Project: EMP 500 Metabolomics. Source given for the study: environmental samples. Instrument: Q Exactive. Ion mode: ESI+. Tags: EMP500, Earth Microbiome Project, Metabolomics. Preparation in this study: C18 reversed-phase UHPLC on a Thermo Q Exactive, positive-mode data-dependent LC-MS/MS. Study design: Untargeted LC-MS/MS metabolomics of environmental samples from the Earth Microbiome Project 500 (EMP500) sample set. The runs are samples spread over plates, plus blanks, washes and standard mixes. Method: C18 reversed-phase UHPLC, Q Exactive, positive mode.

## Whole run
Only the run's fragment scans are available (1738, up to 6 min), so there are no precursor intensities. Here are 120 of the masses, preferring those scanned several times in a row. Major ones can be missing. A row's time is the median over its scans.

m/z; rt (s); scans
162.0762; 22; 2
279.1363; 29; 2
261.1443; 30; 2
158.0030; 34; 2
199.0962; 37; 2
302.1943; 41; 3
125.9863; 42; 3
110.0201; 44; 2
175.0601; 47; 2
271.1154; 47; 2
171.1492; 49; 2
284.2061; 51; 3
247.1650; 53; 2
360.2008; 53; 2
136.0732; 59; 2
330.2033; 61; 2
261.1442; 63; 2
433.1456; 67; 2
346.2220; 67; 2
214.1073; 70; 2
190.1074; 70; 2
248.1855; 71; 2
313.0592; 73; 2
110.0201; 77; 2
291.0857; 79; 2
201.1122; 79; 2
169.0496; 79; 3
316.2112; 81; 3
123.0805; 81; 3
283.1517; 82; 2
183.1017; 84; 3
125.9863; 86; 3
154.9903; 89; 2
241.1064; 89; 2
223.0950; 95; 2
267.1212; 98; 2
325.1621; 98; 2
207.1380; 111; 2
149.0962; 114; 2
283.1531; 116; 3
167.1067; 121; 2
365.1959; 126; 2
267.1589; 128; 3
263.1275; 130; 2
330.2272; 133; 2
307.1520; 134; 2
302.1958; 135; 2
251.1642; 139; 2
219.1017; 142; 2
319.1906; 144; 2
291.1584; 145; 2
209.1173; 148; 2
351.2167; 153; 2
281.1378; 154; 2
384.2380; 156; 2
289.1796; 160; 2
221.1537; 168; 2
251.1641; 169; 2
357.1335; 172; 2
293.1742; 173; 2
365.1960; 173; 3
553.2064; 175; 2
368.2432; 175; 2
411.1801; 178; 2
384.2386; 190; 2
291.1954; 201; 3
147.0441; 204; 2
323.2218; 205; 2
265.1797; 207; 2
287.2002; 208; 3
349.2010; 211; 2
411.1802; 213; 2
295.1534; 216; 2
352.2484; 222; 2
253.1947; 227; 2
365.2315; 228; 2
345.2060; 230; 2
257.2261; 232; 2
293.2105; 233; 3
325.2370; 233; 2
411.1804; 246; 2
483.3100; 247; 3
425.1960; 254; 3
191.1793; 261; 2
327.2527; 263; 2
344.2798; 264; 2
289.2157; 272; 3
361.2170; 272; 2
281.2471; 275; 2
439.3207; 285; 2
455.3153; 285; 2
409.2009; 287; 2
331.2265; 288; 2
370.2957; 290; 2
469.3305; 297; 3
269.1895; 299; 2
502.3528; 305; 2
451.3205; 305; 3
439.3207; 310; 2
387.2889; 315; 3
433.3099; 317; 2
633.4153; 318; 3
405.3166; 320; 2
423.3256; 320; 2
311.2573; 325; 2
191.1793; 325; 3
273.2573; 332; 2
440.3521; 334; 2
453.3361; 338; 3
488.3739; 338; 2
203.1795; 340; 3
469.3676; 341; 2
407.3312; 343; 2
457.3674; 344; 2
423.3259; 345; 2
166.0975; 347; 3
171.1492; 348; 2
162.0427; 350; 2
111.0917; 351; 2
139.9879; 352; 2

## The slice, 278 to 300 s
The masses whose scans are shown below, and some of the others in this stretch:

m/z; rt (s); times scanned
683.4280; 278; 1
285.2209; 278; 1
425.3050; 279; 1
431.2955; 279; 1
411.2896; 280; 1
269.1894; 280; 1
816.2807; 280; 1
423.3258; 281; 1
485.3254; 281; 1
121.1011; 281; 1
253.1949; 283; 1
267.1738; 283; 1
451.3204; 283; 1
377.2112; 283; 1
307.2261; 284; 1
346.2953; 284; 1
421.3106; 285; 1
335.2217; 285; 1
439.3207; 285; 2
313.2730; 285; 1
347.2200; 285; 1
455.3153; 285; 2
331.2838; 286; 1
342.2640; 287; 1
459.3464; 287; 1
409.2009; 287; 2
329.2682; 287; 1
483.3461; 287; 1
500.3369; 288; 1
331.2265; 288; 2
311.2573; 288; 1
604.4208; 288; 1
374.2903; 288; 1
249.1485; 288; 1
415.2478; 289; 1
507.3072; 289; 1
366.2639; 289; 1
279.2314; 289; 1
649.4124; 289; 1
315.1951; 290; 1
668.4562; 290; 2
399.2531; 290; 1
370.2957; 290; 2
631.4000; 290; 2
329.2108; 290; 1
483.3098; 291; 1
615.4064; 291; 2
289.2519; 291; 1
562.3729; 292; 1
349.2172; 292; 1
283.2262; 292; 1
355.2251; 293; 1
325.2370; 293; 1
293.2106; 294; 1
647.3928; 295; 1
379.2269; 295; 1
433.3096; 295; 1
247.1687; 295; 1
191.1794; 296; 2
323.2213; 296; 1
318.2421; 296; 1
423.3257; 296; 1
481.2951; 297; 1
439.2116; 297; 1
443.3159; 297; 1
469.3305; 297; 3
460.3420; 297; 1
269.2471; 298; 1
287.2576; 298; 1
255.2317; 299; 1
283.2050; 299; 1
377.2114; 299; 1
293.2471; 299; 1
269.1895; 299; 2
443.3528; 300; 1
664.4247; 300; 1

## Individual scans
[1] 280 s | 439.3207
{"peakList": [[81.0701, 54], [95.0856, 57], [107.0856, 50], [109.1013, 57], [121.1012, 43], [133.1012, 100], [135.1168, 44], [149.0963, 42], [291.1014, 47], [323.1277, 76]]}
Ion formula C29H43O3+; adduct and structure open. Estimated probability 0.99.
Assigned peaks: 81.0701: C6H9+ | 95.0856: C7H11+ | 107.0856: C8H11+ | 109.1013: C8H13+ | 149.0963: C10H13O+

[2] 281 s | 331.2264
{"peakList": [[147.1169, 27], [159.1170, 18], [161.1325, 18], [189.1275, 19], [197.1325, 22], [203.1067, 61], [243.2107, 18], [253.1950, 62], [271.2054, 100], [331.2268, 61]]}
Ion formula C21H31O3+; adduct and structure open. Estimated probability 1.00.
Assigned peaks: 161.1325: C12H17+ | 189.1275: C13H17O+ | 197.1325: C15H17+ | 203.1067: C13H15O2+ | 243.2107: C18H27+ (loss of C3H4O3) | 253.1950: C19H25+ (loss of C2H6O3) | 271.2054: C19H27O+ (loss of C2H4O2) | 331.2268: precursor

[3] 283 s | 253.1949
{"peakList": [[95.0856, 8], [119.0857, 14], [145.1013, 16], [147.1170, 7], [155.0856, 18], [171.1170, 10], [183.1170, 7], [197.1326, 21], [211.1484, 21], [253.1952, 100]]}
Ion formula C19H25+; adduct and structure open. Estimated probability 1.00.
Assigned peaks: 95.0856: C7H11+ | 119.0857: C9H11+ | 155.0856: C12H11+ (loss of C7H14) | 171.1170: C13H15+ (loss of C6H10) | 183.1170: C14H15+ (loss of C5H10) | 197.1326: C15H17+ (loss of C4H8) | 211.1484: C16H19+ (loss of C3H6) | 253.1952: precursor

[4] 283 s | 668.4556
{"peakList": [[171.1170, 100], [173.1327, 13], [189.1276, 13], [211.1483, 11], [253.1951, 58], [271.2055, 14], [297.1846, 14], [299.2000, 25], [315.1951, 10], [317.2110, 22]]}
Likely formula C40H58O7 ([M+NH4]+, ion C40H62NO7+). Estimated probability 0.93.
Assigned peaks: 171.1170: C13H15+ | 189.1276: C13H17O+ | 211.1483: C16H19+ | 253.1951: C19H25+ | 271.2055: C19H27O+ | 297.1846: C20H25O2+ | 299.2000: C20H27O2+ | 315.1951: C20H27O3+ | 317.2110: C20H29O3+

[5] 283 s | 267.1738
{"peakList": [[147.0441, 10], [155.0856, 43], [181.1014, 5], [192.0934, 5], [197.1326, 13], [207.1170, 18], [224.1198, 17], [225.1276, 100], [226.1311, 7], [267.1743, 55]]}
Ion formula C19H23O+; adduct and structure open. Estimated probability 1.00.
Assigned peaks: 155.0856: C12H11+ | 181.1014: C14H13+ (loss of C5H10O) | 197.1326: C15H17+ (loss of C4H6O) | 207.1170: C16H15+ (loss of C3H8O) | 224.1198: C16H16O+• | 225.1276: C16H17O+ (loss of C3H6) | 267.1743: precursor

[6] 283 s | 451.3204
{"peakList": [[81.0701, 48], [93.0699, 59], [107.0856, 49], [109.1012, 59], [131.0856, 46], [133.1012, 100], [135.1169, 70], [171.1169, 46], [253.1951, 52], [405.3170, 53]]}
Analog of Betulonic acid (C=C(C)C1CCC2(C(=O)O)CCC3(C)C(CCC4C5(C)CCC(=O)C(C)(C)C5CCC43C)C12); mass difference -4.0313, -H4. (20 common, 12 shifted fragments) Ion C30H43O3+, neutral C30H42O3. The scaffold is a hypothesis.
Assigned peaks: 81.0701: C6H9+ | 93.0699: C7H9+ | 107.0856: C8H11+ | 109.1012: C8H13+ | 171.1169: C13H15+ | 253.1951: C19H25+ | 405.3170: C29H41O+ (loss of CH2O2)

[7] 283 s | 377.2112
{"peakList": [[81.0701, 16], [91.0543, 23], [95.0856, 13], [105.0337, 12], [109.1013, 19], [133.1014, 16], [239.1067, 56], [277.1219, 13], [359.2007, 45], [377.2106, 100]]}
Ion formula probably C25H29O3+. Estimated probability 0.81.
Assigned peaks: 81.0701: C6H9+ | 91.0543: C7H7+ | 95.0856: C7H11+ | 105.0337: C7H5O+ | 109.1013: C8H13+ | 239.1067: C16H15O2+ | 277.1219: C19H17O2+ | 359.2007: C25H27O2+ (loss of H2O) | 377.2106: precursor

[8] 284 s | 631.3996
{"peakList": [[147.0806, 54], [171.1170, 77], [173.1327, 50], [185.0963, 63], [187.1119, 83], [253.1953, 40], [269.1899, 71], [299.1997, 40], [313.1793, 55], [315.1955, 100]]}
Ranked ion formulas (unconfirmed): C40H55O6+ 0.66. The first would be C40H54O6 as [M+H]+. Under C40H55O6+: assigned ions: 315.1955 C20H27O3+, 313.1793 C20H25O3+, 299.1997 C20H27O2+, 269.1899 C19H25O+, 253.1953 C19H25+, 187.1119 C13H15O+, 185.0963 C13H13O+, 171.1170 C13H15+, 147.0806 C10H11O+.

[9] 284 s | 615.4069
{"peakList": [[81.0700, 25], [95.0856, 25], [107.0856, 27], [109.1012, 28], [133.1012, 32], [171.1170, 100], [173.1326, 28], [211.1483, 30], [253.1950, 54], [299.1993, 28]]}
Comes out with scan 4, and together they fit one molecule, C40H58O7, as [M+NH4]+ there and [M+H-2H2O]+ here. Going by this scan only: Ranked ion formulas (unconfirmed): C40H55O5+ 0.12; C33H59O10+ 0.10. Fragments with one fitting formula: 171.1170 C13H15+, 109.1012 C8H13+, 107.0856 C8H11+, 95.0856 C7H11+, 81.0700 C6H9+.

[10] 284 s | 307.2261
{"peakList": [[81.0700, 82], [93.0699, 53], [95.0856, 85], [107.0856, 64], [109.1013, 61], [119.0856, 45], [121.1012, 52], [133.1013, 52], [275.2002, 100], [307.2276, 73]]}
Ion formula C19H31O3+; adduct and structure open. Estimated probability 1.00.
Assigned peaks: 81.0700: C6H9+ | 93.0699: C7H9+ | 95.0856: C7H11+ | 107.0856: C8H11+ | 109.1013: C8H13+ | 119.0856: C9H11+ | 275.2002: C18H27O2+ (loss of CH4O) | 307.2276: precursor

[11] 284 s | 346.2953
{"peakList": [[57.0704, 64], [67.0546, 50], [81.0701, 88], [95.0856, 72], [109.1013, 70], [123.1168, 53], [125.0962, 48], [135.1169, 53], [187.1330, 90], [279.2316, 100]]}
Likely formula C19H36O4 ([M+NH4]+, ion C19H40NO4+). Estimated probability 0.89.
Assigned peaks: 57.0704: C4H9+ | 67.0546: C5H7+ | 81.0701: C6H9+ | 95.0856: C7H11+ | 109.1013: C8H13+ | 125.0962: C8H13O+ | 187.1330: C10H19O3+ | 279.2316: C18H31O2+

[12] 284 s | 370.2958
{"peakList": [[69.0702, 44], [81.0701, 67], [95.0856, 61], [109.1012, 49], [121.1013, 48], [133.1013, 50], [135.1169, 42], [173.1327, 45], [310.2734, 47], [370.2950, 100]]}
Ion formula C21H40NO4+; adduct and structure open. Estimated probability 0.96.
Assigned peaks: 69.0702: C5H9+ | 81.0701: C6H9+ | 95.0856: C7H11+ | 109.1012: C8H13+ | 310.2734: C19H36NO2+ (loss of C2H4O2) | 370.2950: precursor

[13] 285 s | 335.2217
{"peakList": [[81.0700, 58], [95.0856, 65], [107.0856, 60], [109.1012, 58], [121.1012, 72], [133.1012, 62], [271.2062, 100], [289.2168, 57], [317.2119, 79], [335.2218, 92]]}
Likely formula C20H30O4 ([M+H]+, ion C20H31O4+). Estimated probability 0.94.
Structure candidates for C20H30O4 [M+H]+, most likely first: C=CC1(C)CC(O)C2(CCC3C(C)(C(=O)O)CCCC3(C)C2=O)C1 0.23 | CC1(C(=O)O)CCCC2(C)C3CCC4CC3(CCC12)CC4C(=O)O 0.10 | Agathic acid, C=C1CCC2C(C)(C(=O)O)CCCC2(C)C1CCC(C)=CC(=O)O 0.05 | CC12CCC3C4(C)CCCC(C)(C(=O)O)C4CCC3(C1)C(O)C2=O 0.04 | CC1C(=O)C23CCC4C(C)(C(=O)O)CCCC4(C)C2(O)CCC1C3 0.04 | not listed 0.54
Assigned peaks: 81.0700: C6H9+ | 95.0856: C7H11+ | 107.0856: C8H11+ | 109.1012: C8H13+ | 271.2062: C19H27O+ (loss of CH2O2 + H2O) | 289.2168: C19H29O2+ (loss of CH2O2) | 317.2119: C20H29O3+ (loss of H2O) | 335.2218: precursor

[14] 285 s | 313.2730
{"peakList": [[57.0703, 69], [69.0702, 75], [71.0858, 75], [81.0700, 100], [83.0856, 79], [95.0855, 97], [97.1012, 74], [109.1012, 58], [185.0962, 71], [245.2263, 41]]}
Ion formula C19H37O3+; adduct and structure open. Estimated probability 1.00.
Assigned peaks: 57.0703: C4H9+ | 69.0702: C5H9+ | 71.0858: C5H11+ | 81.0700: C6H9+ | 83.0856: C6H11+ | 95.0855: C7H11+ | 97.1012: C7H13+ | 109.1012: C8H13+ | 245.2263: C18H29+

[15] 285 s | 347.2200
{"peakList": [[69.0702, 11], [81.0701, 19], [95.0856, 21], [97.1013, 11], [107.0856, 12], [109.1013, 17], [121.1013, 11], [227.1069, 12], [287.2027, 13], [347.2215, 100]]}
Likely formula C19H32O4 ([M+Na]+, ion C19H32NaO4+). Estimated probability 0.77.
Assigned peaks: 69.0702: C5H9+ | 81.0701: C6H9+ | 95.0856: C7H11+ | 97.1013: C7H13+ | 107.0856: C8H11+ | 109.1013: C8H13+ | 347.2215: precursor

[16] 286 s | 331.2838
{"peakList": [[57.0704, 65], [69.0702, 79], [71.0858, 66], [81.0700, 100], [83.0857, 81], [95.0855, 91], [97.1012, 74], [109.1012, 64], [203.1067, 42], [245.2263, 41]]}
Likely formula C19H38O4 ([M+H]+, ion C19H39O4+). Estimated probability 0.97.
Structure candidates for C19H38O4 [M+H]+, most likely first: methyl 9,18-dihydroxyoctadecanoate, COC(=O)CCCCCCCC(O)CCCCCCCCCO 0.18 | methyl 10,18-dihydroxyoctadecanoate, COC(=O)CCCCCCCCC(O)CCCCCCCCO 0.16 | methyl 9,10-dihydroxyoctadecanoate, CCCCCCCCC(O)C(O)CCCCCCCC(=O)OC 0.04 | not listed 0.62
Assigned peaks: 57.0704: C4H9+ | 69.0702: C5H9+ | 71.0858: C5H11+ | 81.0700: C6H9+ | 83.0857: C6H11+ | 95.0855: C7H11+ | 97.1012: C7H13+ | 109.1012: C8H13+ | 245.2263: C18H29+

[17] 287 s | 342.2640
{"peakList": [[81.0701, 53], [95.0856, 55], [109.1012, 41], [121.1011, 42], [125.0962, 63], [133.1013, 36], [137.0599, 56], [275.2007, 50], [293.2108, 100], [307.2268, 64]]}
Elutes with scan 15, and together they fit one molecule, C19H32O4, as [M+Na]+ there and [M+NH4]+ here. That would make the ion C19H36NO4+.
Assigned peaks: 81.0701: C6H9+ | 95.0856: C7H11+ | 109.1012: C8H13+ | 125.0962: C8H13O+ | 137.0599: C8H9O2+ | 275.2007: C18H27O2+ | 293.2108: C18H29O3+ | 307.2268: C19H31O3+ (loss of H2O + NH3)

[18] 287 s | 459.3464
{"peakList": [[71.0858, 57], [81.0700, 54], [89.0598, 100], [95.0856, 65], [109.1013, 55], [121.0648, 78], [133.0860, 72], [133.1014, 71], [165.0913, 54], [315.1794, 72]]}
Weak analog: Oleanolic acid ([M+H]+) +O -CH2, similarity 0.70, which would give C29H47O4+. Fragments with one fitting formula: 109.1013 C8H13+, 95.0856 C7H11+, 89.0598 C4H9O2+, 81.0700 C6H9+, 71.0858 C5H11+. Possible markers: 89.0598 (polyethylene glycol unit).

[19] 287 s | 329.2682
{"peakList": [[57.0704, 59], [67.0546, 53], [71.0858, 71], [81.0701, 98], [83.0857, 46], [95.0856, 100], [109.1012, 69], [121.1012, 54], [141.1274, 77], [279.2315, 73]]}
Elutes with scan 11, and together they fit one molecule, C19H36O4, as [M+NH4]+ there and [M+H]+ here. So this ion is probably C19H37O4+.
Assigned peaks: 57.0704: C4H9+ | 67.0546: C5H7+ | 71.0858: C5H11+ | 81.0701: C6H9+ | 83.0857: C6H11+ | 95.0856: C7H11+ | 109.1012: C8H13+ | 141.1274: C9H17O+ | 279.2315: C18H31O2+

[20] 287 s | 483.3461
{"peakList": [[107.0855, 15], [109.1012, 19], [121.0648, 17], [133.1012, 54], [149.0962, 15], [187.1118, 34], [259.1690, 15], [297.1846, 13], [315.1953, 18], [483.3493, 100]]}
Ion formula probably C31H47O4+. This scan alone may not settle the call. Estimated probability 0.77.
Assigned peaks: 107.0855: C8H11+ | 109.1012: C8H13+ | 121.0648: C8H9O+ | 149.0962: C10H13O+ | 187.1118: C13H15O+ | 259.1690: C17H23O2+ | 297.1846: C20H25O2+ | 315.1953: C20H27O3+ | 483.3493: precursor

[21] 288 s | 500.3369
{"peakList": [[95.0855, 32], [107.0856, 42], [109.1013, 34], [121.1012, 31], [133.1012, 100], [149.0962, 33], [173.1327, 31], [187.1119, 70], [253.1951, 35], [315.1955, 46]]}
Ranked ion formulas (unconfirmed): C30H46NO5+ 0.86. Under C30H46NO5+: fragment formulas: 315.1955 C20H27O3+, 253.1951 C19H25+, 187.1119 C13H15O+, 149.0962 C10H13O+, 109.1013 C8H13+, 107.0856 C8H11+, 95.0855 C7H11+.

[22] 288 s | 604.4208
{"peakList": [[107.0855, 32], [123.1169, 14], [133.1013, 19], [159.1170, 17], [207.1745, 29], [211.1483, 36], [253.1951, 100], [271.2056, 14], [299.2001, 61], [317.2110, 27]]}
Ion formula probably C35H58NO7+. Estimated probability 0.70.
Assigned peaks: 107.0855: C8H11+ | 207.1745: C14H23O+ | 211.1483: C16H19+ | 253.1951: C19H25+ | 271.2056: C19H27O+ | 299.2001: C20H27O2+ | 317.2110: C20H29O3+

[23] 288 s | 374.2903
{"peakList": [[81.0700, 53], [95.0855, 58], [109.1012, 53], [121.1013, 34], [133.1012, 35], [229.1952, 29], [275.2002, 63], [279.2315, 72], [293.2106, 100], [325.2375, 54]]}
Likely formula C20H36O5 ([M+NH4]+, ion C20H40NO5+). Estimated probability 0.97.
Assigned peaks: 81.0700: C6H9+ | 95.0855: C7H11+ | 109.1012: C8H13+ | 229.1952: C17H25+ | 275.2002: C18H27O2+ | 279.2315: C18H31O2+ | 293.2106: C18H29O3+ | 325.2375: C19H33O4+

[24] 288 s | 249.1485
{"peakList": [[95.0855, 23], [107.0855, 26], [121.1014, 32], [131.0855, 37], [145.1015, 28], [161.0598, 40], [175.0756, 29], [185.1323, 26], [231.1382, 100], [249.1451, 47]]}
Ion formula C15H21O3+; adduct and structure open. Estimated probability 1.00.
Assigned peaks: 95.0855: C7H11+ | 107.0855: C8H11+ | 161.0598: C10H9O2+ (loss of C5H12O) | 175.0756: C11H11O2+ (loss of C4H10O) | 185.1323: C14H17+ (loss of CH2O2 + H2O) | 231.1382: C15H19O2+ (loss of H2O)

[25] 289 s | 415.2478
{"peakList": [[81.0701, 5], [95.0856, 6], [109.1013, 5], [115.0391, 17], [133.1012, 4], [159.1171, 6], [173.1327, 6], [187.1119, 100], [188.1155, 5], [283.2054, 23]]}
Ion formula probably C25H35O5+. This ion alone may not settle the call. Estimated probability 0.52.
Assigned peaks: 81.0701: C6H9+ | 95.0856: C7H11+ | 109.1013: C8H13+ | 115.0391: C5H7O3+ | 187.1119: C13H15O+ | 283.2054: C20H27O+

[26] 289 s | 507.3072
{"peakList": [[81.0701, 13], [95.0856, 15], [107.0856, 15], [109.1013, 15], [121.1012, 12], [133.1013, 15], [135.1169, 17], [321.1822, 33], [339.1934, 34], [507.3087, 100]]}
Ion formula probably C30H44NaO5+. This ion alone may not settle the call. Estimated probability 0.89.
Assigned peaks: 81.0701: C6H9+ | 95.0856: C7H11+ | 107.0856: C8H11+ | 109.1013: C8H13+ | 321.1822: C20H26NaO2+ | 339.1934: C20H28NaO3+ | 507.3087: precursor

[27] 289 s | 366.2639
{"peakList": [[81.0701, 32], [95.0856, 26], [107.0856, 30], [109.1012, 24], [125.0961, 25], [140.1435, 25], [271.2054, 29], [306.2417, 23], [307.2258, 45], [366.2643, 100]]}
Ion formula C21H36NO4+; adduct and structure open. Estimated probability 0.99.
Assigned peaks: 81.0701: C6H9+ | 95.0856: C7H11+ | 107.0856: C8H11+ | 109.1012: C8H13+ | 125.0961: C8H13O+ | 140.1435: C9H18N+ | 271.2054: C19H27O+ | 306.2417: C19H32NO2+ (loss of C2H4O2) | 307.2258: C19H31O3+ (loss of C2H5NO) | 366.2643: precursor

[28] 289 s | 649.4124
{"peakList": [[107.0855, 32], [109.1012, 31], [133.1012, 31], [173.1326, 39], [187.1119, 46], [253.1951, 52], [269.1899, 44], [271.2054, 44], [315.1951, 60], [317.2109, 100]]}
Ranked ion formulas (unconfirmed): C33H61O12+ 0.13; C40H57O7+ 0.11. Fragments with one fitting formula: 109.1012 C8H13+, 107.0855 C8H11+.

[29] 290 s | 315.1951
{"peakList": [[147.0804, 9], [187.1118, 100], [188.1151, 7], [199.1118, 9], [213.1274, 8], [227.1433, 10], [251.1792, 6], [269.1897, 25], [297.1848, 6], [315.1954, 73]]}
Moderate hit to 1,4a-dimethyl-9-oxo-7-propan-2-yl-3,4,10,10a-tetrahydro-2H-phenanthrene-1-carboxylic acid, CC(C)c1ccc2c(c1)C(=O)CC1C(C)(C(=O)O)CCCC21C; C20H26O3 as [M+H]+. The formula is firmer than the structure.
Assigned peaks: 147.0804: C10H11O+ | 187.1118: C13H15O+ | 199.1118: C14H15O+ | 213.1274: C15H17O+ | 227.1433: C16H19O+ (loss of C4H8O2) | 251.1792: C19H23+ (loss of CH2O2 + H2O) | 269.1897: C19H25O+ (loss of CH2O2) | 315.1954: precursor

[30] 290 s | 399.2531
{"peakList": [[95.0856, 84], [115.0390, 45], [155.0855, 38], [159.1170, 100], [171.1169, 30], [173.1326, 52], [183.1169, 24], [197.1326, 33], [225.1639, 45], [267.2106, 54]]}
Ion formula C25H35O4+; adduct and structure open. Estimated probability 0.99. Likely class: Prenol lipids.
Assigned peaks: 95.0856: C7H11+ | 115.0390: C5H7O3+ | 155.0855: C12H11+ | 171.1169: C13H15+ | 183.1169: C14H15+ | 197.1326: C15H17+ | 225.1639: C17H21+ | 267.2106: C20H27+

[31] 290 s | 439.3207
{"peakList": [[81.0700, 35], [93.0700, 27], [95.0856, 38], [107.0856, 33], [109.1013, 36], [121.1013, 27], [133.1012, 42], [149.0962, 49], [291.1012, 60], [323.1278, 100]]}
Ion formula C29H43O3+; adduct and structure open. Estimated probability 0.99.
Assigned peaks: 81.0700: C6H9+ | 93.0700: C7H9+ | 95.0856: C7H11+ | 107.0856: C8H11+ | 109.1013: C8H13+ | 149.0962: C10H13O+

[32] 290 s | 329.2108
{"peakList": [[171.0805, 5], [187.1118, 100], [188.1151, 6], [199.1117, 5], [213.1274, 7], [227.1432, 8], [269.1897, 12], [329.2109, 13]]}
Ion formula C21H29O3+; adduct and structure open. Estimated probability 1.00.
Assigned peaks: 171.0805: C12H11O+ | 187.1118: C13H15O+ | 199.1117: C14H15O+ | 213.1274: C15H17O+ | 227.1432: C16H19O+ | 269.1897: C19H25O+ (loss of C2H4O2) | 329.2109: precursor

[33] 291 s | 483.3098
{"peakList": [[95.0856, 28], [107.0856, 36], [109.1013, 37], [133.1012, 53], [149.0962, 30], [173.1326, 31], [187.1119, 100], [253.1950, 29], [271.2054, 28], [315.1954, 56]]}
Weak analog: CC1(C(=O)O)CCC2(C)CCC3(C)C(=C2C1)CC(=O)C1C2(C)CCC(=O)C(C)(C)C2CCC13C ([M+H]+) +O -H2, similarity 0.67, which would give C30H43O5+. Ranked ion formulas (unconfirmed): C30H43O5+ 0.81. Under C30H43O5+: fragments: 315.1954 C20H27O3+, 271.2054 C19H27O+, 253.1950 C19H25+, 187.1119 C13H15O+, 149.0962 C10H13O+, 109.1013 C8H13+, 107.0856 C8H11+, 95.0856 C7H11+.

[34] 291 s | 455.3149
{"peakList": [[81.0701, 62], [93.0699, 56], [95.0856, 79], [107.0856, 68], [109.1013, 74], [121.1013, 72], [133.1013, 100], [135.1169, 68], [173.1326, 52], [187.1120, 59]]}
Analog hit: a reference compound | COC(=O)C1(C)CCC2(C)CCC3(C)C(=C2C1)CC(=O)C1C2(C)CCC(O)C(C)(C)C2CCC13C | [M+H]+ | delta -30.0470 | -C2H6. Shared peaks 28, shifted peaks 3. Formula C29H42O4, [M+H]+. The scaffold is a hypothesis.
Assigned peaks: 81.0701: C6H9+ | 93.0699: C7H9+ | 95.0856: C7H11+ | 107.0856: C8H11+ | 109.1013: C8H13+ | 187.1120: C13H15O+

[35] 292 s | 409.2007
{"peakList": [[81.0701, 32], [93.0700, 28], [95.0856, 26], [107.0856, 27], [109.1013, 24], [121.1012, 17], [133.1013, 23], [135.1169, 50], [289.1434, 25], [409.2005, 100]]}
Ion formula probably C25H29O5+. Estimated probability 0.83.
Assigned peaks: 81.0701: C6H9+ | 93.0700: C7H9+ | 95.0856: C7H11+ | 107.0856: C8H11+ | 109.1013: C8H13+ | 289.1434: C17H21O4+ | 409.2005: precursor

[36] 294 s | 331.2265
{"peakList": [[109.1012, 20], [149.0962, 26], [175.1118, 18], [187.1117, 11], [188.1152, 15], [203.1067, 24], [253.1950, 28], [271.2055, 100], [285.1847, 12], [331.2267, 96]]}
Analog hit: 7-hydroxy-1,4a-dimethyl-9-oxo-7-propan-2-yl-2,3,4,4b,5,6,10,10a-octahydrophenanthrene-1-carboxylic acid | CC(C)C1(O)C=C2C(=O)CC3C(C)(C(=O)O)CCCC3(C)C2CC1 | [M+H-H2O]+ | delta +14.0157 | +CH2. 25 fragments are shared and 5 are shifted. Ion formula C21H31O3+. Treat the relationship as a lead only.
Assigned peaks: 109.1012: C8H13+ | 149.0962: C10H13O+ | 175.1118: C12H15O+ | 253.1950: C19H25+ (loss of C2H6O3) | 271.2055: C19H27O+ (loss of C2H4O2) | 285.1847: C19H25O2+ (loss of C2H6O) | 331.2267: precursor

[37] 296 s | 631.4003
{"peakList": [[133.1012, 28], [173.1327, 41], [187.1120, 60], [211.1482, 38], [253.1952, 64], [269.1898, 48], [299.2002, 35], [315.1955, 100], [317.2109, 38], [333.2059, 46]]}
Ranked ion formulas (unconfirmed): C40H55O6+ 0.45.

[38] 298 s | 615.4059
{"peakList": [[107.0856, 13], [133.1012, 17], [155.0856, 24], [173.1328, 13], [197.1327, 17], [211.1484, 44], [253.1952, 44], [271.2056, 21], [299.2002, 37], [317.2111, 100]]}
This mass peaks at the same time as that of scan 4, and the two masses fit one molecule, C40H58O7, as [M+NH4]+ there and [M+H-2H2O]+ here. From this scan alone: Ranked ion formulas (unconfirmed): C40H55O5+ 0.29. Fragments with one fitting formula: 155.0856 C12H11+, 107.0856 C8H11+.

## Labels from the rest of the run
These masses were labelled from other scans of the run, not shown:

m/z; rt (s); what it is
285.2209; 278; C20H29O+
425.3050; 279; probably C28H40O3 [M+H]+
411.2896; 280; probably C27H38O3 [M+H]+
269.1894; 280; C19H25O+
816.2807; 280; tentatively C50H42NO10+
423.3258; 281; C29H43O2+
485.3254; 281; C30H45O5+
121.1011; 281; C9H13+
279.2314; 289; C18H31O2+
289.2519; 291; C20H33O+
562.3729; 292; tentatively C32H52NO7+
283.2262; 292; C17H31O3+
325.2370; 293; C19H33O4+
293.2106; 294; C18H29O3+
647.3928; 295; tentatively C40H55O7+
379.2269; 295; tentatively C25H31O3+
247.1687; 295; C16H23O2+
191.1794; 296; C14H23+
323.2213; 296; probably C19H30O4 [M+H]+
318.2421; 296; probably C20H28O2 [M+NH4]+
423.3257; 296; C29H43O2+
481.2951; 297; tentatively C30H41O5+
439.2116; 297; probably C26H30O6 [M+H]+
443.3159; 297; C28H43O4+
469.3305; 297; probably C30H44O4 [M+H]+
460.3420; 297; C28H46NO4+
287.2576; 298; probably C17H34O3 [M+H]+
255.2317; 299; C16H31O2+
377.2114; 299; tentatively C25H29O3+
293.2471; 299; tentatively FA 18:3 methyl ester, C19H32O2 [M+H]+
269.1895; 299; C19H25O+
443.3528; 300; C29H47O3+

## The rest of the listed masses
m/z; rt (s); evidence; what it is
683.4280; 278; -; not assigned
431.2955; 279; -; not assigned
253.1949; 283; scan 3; C19H25+
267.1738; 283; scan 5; C19H23O+
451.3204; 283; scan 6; C30H43O3+
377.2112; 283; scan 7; tentatively C25H29O3+
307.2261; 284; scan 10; C19H31O3+
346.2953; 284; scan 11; probably C19H36O4 [M+NH4]+
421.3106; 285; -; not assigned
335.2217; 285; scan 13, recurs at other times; probably C20H30O4 [M+H]+ (perhaps background, or a peak's tail)
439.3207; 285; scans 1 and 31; C29H43O3+
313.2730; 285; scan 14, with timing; probably [M+H-H2O]+ of the molecule that gives 331.2838 (C19H38O4)
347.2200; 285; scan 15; probably C19H32O4 [M+Na]+
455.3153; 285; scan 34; probably C29H42O4 [M+H]+
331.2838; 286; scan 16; probably C19H38O4 [M+H]+
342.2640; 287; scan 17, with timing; probably [M+NH4]+ of the molecule that gives 347.2200 (C19H32O4)
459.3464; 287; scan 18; not assigned
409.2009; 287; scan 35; tentatively C25H29O5+
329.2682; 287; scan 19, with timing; probably [M+H]+ of the molecule that gives 346.2953 (C19H36O4)
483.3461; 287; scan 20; tentatively C31H47O4+
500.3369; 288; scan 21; not assigned
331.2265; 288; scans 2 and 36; C21H31O3+
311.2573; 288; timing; probably [M+H-H2O]+ of the molecule that gives 346.2953 (C19H36O4)
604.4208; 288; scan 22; tentatively C35H58NO7+
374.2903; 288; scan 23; probably C20H36O5 [M+NH4]+
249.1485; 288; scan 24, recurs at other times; C15H21O3+ (perhaps background, or a peak's tail)
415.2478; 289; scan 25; tentatively C25H35O5+
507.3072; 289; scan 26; tentatively C30H44NaO5+
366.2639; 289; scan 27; C21H36NO4+
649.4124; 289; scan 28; not assigned
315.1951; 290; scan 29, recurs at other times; tentatively 1,4a-dimethyl-9-oxo-7-propan-2-yl-3,4,10,10a-tetrahydro-2H-phenanthrene-1-carboxylic acid or an isomer, C20H26O3 [M+H]+ (perhaps background, or a peak's tail)
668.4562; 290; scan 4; probably C40H58O7 [M+NH4]+
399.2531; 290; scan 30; C25H35O4+
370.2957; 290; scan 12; C21H40NO4+
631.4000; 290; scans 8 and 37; not assigned
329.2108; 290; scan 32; C21H29O3+
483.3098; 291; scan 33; not assigned
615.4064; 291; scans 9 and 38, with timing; probably [M+H-2H2O]+ of the molecule that gives 668.4562 (C40H58O7)
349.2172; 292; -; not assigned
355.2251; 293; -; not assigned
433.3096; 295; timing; probably [M+H-2H2O]+ of the molecule that gives 469.3305 (C30H44O4)
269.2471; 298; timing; probably [M+H-H2O]+ of the molecule that gives 287.2576 (C17H34O3)
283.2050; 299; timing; probably [M+H-H2O]+ of the molecule that gives 318.2421 (C20H28O2)
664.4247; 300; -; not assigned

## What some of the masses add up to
- At 284 s, 3 masses probably come from one molecule, C19H36O4: 346.2953 [M+NH4]+, 329.2682 [M+H]+ and 311.2573 [M+H-H2O]+.
- At 285 s, 2 masses probably come from one molecule, C19H32O4: 347.2200 [M+Na]+ and 342.2640 [M+NH4]+.
- At 286 s, 2 masses probably come from one molecule, C19H38O4: 331.2838 [M+H]+ and 313.2730 [M+H-H2O]+.
- At 290 s, 2 masses probably come from one molecule, C40H58O7: 668.4562 [M+NH4]+ and 615.4064 [M+H-2H2O]+.
- At 296 s, 2 masses probably come from one molecule, C20H28O2: 318.2421 [M+NH4]+ and 283.2050 [M+H-H2O]+.
- At 297 s, 2 masses probably come from one molecule, C30H44O4: 469.3305 [M+H]+ and 433.3096 [M+H-2H2O]+.
- At 298 s, 2 masses probably come from one molecule, C17H34O3: 287.2576 [M+H]+ and 269.2471 [M+H-H2O]+.